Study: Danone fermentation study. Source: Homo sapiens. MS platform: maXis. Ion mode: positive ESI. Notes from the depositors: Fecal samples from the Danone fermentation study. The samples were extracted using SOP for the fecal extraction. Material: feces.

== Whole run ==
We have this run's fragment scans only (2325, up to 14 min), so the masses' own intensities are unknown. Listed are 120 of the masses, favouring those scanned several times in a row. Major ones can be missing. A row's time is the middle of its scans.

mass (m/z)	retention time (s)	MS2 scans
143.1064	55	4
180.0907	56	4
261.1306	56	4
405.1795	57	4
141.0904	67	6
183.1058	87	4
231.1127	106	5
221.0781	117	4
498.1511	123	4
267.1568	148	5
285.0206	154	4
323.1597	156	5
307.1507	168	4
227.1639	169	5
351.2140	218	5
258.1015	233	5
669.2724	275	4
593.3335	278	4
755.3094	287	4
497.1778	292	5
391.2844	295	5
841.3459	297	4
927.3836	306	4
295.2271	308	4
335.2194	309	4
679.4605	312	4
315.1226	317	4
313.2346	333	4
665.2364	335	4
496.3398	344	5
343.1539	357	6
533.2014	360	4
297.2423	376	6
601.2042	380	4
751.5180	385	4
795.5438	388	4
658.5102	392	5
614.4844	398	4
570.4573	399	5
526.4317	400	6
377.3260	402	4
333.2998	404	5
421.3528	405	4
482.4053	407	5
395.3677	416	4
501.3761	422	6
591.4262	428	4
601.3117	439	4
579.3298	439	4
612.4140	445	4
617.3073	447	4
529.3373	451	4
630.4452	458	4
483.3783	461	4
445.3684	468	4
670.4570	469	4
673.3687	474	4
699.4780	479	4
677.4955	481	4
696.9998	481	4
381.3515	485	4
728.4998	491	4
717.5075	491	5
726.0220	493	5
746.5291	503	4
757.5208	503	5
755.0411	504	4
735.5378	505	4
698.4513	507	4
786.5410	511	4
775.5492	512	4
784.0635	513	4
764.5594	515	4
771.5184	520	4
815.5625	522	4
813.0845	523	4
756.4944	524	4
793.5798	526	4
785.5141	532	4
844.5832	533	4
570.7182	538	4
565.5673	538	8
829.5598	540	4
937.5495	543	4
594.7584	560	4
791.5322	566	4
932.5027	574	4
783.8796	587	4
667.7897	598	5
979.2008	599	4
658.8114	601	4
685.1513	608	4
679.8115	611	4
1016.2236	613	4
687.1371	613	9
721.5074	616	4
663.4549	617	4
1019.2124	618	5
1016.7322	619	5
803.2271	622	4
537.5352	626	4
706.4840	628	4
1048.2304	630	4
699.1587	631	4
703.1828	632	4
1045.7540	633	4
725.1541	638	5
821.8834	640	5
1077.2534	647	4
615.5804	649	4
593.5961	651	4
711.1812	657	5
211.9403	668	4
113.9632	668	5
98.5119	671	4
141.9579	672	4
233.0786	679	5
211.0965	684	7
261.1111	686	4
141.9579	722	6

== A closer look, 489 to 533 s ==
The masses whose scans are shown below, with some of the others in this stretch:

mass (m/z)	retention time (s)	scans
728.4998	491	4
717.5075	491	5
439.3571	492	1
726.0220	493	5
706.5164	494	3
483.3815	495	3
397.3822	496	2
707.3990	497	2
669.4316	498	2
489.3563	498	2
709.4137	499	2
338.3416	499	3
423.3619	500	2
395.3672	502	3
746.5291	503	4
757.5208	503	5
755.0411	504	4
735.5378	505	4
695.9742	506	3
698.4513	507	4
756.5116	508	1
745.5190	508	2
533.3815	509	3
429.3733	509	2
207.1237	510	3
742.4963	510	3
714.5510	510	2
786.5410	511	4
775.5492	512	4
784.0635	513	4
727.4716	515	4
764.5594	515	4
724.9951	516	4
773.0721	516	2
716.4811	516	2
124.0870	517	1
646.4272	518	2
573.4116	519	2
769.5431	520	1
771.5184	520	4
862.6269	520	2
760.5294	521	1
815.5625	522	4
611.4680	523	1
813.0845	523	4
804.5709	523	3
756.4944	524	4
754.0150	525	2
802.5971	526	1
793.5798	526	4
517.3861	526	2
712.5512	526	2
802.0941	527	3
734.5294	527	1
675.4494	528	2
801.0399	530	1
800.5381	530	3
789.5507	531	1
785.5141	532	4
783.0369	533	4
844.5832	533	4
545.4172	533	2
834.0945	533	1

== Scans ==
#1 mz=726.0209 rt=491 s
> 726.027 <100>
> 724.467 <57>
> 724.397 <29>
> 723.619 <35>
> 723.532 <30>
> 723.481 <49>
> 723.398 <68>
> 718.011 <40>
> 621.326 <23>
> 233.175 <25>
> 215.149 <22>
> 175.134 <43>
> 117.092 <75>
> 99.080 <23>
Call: Fragments with one fitting formula: 117.092 C6H13O2+.

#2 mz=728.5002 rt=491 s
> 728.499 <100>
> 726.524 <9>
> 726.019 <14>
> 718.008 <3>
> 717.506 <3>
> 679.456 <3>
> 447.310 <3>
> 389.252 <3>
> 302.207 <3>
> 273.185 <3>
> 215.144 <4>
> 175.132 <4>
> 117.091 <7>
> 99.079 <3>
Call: Fragments with one fitting formula: 117.091 C6H13O2+.

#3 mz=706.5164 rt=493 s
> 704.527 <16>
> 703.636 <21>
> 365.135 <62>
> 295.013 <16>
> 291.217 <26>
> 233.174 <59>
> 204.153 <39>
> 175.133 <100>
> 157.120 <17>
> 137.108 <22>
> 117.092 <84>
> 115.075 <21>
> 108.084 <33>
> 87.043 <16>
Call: Fragments with one fitting formula: 117.092 C6H13O2+, 115.075 C6H11O2+, 87.043 C4H7O2+.

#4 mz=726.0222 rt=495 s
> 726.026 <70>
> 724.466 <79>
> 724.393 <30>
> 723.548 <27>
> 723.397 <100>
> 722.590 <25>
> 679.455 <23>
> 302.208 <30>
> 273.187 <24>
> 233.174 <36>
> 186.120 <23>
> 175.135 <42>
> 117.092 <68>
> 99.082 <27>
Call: Fragments with one fitting formula: 117.092 C6H13O2+.

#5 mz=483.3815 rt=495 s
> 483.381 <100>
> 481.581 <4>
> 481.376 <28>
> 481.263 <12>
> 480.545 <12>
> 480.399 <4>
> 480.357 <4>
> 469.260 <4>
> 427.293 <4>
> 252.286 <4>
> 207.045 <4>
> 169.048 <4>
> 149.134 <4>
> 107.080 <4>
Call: Tentative composition C32H51O3+. This scan alone may not settle the call.

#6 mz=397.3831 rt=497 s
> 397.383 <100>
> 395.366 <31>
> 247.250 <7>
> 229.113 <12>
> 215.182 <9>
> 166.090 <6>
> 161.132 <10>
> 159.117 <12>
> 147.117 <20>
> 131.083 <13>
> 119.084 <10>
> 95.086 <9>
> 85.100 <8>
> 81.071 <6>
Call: Tentative composition C29H49+.

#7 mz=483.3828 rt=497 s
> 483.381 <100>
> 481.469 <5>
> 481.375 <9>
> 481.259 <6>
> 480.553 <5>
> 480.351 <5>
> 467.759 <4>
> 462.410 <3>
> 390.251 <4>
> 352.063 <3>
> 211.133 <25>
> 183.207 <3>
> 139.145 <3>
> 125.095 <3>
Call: Tentative composition C32H51O3+. This scan alone may not settle the call.

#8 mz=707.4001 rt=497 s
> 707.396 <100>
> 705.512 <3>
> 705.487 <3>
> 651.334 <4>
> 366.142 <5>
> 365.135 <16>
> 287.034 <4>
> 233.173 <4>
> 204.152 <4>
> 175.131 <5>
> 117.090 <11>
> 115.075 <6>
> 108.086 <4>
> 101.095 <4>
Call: Fragments with one fitting formula: 115.075 C6H11O2+.

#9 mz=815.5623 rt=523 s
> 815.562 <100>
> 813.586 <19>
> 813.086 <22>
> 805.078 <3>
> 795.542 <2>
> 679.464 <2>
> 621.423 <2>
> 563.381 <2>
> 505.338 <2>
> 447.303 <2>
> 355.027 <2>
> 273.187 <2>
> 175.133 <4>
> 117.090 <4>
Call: Tentative composition C42H82NNaO10P+. What was isolated is the M+1 isotope of that ion.

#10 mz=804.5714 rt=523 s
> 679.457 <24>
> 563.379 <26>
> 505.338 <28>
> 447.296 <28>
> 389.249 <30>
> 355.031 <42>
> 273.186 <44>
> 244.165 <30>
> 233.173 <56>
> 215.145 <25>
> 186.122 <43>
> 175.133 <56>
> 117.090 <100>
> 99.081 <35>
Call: Fragments with one fitting formula: 99.081 C6H11O+.

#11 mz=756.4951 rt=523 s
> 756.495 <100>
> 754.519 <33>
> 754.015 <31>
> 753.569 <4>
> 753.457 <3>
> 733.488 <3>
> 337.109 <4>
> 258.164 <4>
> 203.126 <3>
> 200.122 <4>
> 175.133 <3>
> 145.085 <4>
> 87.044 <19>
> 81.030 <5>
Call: Fragments with one fitting formula: 87.044 C4H7O2+.

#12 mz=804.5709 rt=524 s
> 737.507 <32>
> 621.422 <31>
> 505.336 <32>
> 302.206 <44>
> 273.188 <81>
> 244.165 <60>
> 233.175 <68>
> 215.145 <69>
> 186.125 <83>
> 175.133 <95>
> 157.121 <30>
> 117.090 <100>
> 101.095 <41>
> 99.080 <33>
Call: Unknown.

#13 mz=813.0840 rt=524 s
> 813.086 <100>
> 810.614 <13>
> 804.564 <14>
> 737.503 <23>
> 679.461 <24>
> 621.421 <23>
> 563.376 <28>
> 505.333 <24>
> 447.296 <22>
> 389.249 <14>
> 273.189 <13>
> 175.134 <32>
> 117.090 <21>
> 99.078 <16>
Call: Not annotated.

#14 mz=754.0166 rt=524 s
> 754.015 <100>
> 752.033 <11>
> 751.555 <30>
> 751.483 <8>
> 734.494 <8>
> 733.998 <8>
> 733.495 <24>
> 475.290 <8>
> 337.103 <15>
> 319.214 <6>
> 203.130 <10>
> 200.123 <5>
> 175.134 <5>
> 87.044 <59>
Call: Fragments with one fitting formula: 87.044 C4H7O2+.

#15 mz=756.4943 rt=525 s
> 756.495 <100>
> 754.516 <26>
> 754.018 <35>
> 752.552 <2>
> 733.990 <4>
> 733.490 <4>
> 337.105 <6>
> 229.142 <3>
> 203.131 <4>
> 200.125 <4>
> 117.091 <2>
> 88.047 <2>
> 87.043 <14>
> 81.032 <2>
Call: Fragments with one fitting formula: 117.091 C6H13O2+, 87.043 C4H7O2+.

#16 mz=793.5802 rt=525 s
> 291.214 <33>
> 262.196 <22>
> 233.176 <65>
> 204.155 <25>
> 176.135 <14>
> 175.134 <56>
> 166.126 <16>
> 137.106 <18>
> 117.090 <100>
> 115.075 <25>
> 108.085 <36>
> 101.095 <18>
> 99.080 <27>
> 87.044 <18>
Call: Fragments with one fitting formula: 87.044 C4H7O2+.

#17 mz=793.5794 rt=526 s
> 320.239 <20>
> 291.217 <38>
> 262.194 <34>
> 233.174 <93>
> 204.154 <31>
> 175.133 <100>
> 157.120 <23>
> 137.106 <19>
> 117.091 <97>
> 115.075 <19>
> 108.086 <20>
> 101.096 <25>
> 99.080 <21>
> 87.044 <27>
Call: Fragments with one fitting formula: 117.091 C6H13O2+, 87.044 C4H7O2+.

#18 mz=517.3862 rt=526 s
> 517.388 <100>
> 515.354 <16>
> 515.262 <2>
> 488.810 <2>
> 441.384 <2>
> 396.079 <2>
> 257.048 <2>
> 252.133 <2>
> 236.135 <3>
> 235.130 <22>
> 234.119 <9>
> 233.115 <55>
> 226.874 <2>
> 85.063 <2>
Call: Tentative composition C30H54NaO5+. This ion alone may not settle the call.
Fragment ions:
- 233.115 = C12H18NaO3+
- 235.130 = C12H20NaO3+
- 517.388 = C30H54NaO5+ precursor

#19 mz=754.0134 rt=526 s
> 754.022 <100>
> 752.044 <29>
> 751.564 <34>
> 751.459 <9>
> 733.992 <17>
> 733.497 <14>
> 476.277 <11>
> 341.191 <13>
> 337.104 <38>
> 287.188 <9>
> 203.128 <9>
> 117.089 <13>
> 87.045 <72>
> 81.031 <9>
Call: Fragments with one fitting formula: 87.045 C4H7O2+.

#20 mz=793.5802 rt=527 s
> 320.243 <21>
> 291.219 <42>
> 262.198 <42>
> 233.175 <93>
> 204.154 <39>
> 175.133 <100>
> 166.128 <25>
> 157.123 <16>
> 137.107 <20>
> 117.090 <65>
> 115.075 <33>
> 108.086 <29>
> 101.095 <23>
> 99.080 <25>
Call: Fragments with one fitting formula: 137.107 C8H13N2+, 115.075 C6H11O2+.

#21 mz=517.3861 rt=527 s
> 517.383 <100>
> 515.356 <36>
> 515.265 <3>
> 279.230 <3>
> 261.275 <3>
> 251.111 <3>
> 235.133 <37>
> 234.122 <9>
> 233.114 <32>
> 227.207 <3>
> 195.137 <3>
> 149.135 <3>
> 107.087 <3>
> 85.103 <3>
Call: C30H54NaO5+; most likely C30H54O5 as [M+Na]+. No structure assigned. This scan alone may not settle the call.
Fragment ions:
- 195.137 = C12H19O2+
- 233.114 = C12H18NaO3+
- 235.133 = C14H19O3+
- 517.383 = C30H54NaO5+ precursor

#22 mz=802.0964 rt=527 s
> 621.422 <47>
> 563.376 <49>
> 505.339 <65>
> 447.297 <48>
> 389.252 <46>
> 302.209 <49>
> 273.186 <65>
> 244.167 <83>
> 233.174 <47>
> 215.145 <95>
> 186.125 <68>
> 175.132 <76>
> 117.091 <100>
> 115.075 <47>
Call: Fragments with one fitting formula: 115.075 C6H11O2+.

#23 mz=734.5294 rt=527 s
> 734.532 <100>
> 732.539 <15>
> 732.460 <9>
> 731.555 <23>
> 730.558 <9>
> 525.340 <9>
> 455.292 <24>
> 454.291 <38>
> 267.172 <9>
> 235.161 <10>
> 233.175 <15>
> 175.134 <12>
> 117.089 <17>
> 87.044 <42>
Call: Tentative composition C41H72N3O8+. This scan alone may not settle the call.
Chance of each structure for C41H71N3O8 [M+H]+:
- CCCCCCCCOC(=O)CCC(C)C1CCC2C3C(OC(=O)CCN)CC4CC(OC(=O)CCN)CCC4(C)C3CC(OC(=O)CCN)C12C: 0.30
- CCCCCCCOC(=O)CCC(C)C1CCC2C3C(OC(=O)CCCN)CC4CC(OC(=O)CCN)CCC4(C)C3CC(OC(=O)CCN)C12C: 0.03
- not listed: 0.67
Fragment ions:
- 87.044 = C4H7O2+
- 175.134 = C9H19O3+
- 233.175 = C12H25O4+
- 267.172 = C17H21N3+•
- 454.291 = C23H40N3O6+
- 525.340 = C29H49O8+
- 734.532 = C41H72N3O8+ precursor

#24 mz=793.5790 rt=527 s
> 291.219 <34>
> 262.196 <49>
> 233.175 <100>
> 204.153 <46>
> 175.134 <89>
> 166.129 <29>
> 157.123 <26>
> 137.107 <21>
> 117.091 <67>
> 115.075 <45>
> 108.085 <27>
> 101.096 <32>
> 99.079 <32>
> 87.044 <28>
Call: Fragments with one fitting formula: 137.107 C8H13N2+, 87.044 C4H7O2+.

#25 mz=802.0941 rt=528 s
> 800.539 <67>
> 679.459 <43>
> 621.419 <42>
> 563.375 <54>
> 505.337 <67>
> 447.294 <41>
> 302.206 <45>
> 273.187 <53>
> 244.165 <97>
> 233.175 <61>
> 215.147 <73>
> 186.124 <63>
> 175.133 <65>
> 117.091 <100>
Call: Fragments with one fitting formula: 117.091 C6H13O2+.

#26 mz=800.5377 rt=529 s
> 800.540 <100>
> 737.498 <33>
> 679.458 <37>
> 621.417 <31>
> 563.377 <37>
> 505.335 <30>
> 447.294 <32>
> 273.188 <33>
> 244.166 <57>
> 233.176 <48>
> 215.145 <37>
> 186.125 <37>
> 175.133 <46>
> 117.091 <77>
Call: Tentative composition C43H79NO10P+. This scan alone may not settle the call.
Fragment ions:
- 117.091 = C6H13O2+
- 175.133 = C9H19O3+
- 233.176 = C15H23NO+•
- 621.417 = C35H60NO6P+•
- 679.458 = C38H66NO7P+•
- 737.498 = C41H72NO8P+•
- 800.540 = C43H79NO10P+ precursor

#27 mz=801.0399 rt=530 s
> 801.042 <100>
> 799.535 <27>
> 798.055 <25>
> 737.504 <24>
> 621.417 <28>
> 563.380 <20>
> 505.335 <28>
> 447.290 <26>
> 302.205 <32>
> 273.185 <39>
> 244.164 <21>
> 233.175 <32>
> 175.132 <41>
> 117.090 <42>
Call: Not annotated.

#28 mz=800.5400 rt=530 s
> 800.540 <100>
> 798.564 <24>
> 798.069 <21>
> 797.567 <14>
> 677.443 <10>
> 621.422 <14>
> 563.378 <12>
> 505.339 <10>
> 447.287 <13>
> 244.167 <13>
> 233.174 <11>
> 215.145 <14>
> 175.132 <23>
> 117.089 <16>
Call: Tentative composition C43H79NO10P+. This scan alone may not settle the call.
Fragment ions:
- 175.132 = C9H19O3+
- 233.174 = C12H25O4+
- 447.287 = C23H44O6P+
- 800.540 = C43H79NO10P+ precursor

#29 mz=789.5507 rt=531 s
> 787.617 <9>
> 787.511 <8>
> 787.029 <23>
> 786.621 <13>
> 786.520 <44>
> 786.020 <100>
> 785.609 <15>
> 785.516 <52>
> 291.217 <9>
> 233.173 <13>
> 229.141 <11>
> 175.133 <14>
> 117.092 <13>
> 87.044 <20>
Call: Fragments with one fitting formula: 117.092 C6H13O2+, 87.044 C4H7O2+.

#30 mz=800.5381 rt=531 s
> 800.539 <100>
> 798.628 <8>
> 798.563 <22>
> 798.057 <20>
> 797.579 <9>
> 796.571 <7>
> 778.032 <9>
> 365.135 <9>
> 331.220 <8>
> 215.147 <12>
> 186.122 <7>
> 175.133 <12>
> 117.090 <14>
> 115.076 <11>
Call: Tentative composition C43H79NO10P+. This scan alone may not settle the call.

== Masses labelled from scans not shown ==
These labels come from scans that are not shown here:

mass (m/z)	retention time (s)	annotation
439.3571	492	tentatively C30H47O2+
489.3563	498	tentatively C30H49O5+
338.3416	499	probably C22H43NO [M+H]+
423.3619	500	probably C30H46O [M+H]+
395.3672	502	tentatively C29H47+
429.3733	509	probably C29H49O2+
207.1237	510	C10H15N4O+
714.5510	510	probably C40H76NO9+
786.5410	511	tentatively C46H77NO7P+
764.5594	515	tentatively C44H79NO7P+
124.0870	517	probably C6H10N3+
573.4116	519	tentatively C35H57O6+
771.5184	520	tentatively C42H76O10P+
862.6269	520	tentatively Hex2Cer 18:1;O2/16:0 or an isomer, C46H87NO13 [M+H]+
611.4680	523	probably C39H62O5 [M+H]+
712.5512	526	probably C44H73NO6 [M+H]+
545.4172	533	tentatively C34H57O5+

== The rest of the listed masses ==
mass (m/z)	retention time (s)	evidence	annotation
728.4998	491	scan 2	unassigned
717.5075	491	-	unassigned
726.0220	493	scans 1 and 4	unassigned
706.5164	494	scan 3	unassigned
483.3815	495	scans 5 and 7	tentatively C32H51O3+
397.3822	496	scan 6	tentatively C29H49+
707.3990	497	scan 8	unassigned
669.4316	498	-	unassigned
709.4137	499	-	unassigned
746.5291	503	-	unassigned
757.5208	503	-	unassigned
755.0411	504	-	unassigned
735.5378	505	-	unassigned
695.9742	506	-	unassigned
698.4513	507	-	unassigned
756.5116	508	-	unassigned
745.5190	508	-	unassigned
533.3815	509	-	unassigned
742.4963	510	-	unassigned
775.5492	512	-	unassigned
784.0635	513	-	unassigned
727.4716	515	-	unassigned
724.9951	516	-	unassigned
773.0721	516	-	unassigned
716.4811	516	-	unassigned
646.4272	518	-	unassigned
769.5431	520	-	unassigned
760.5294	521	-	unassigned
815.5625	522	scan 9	perhaps an isotope peak of C42H82NNaO10P+
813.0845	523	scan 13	unassigned
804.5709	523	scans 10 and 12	unassigned
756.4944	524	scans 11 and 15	unassigned
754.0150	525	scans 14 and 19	unassigned
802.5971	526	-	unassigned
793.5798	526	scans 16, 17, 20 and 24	unassigned
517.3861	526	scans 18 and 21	probably C30H54O5 [M+Na]+
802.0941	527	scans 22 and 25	unassigned
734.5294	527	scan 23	tentatively C41H72N3O8+
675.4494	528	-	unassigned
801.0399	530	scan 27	unassigned
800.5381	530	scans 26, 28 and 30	tentatively C43H79NO10P+
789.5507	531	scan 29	unassigned
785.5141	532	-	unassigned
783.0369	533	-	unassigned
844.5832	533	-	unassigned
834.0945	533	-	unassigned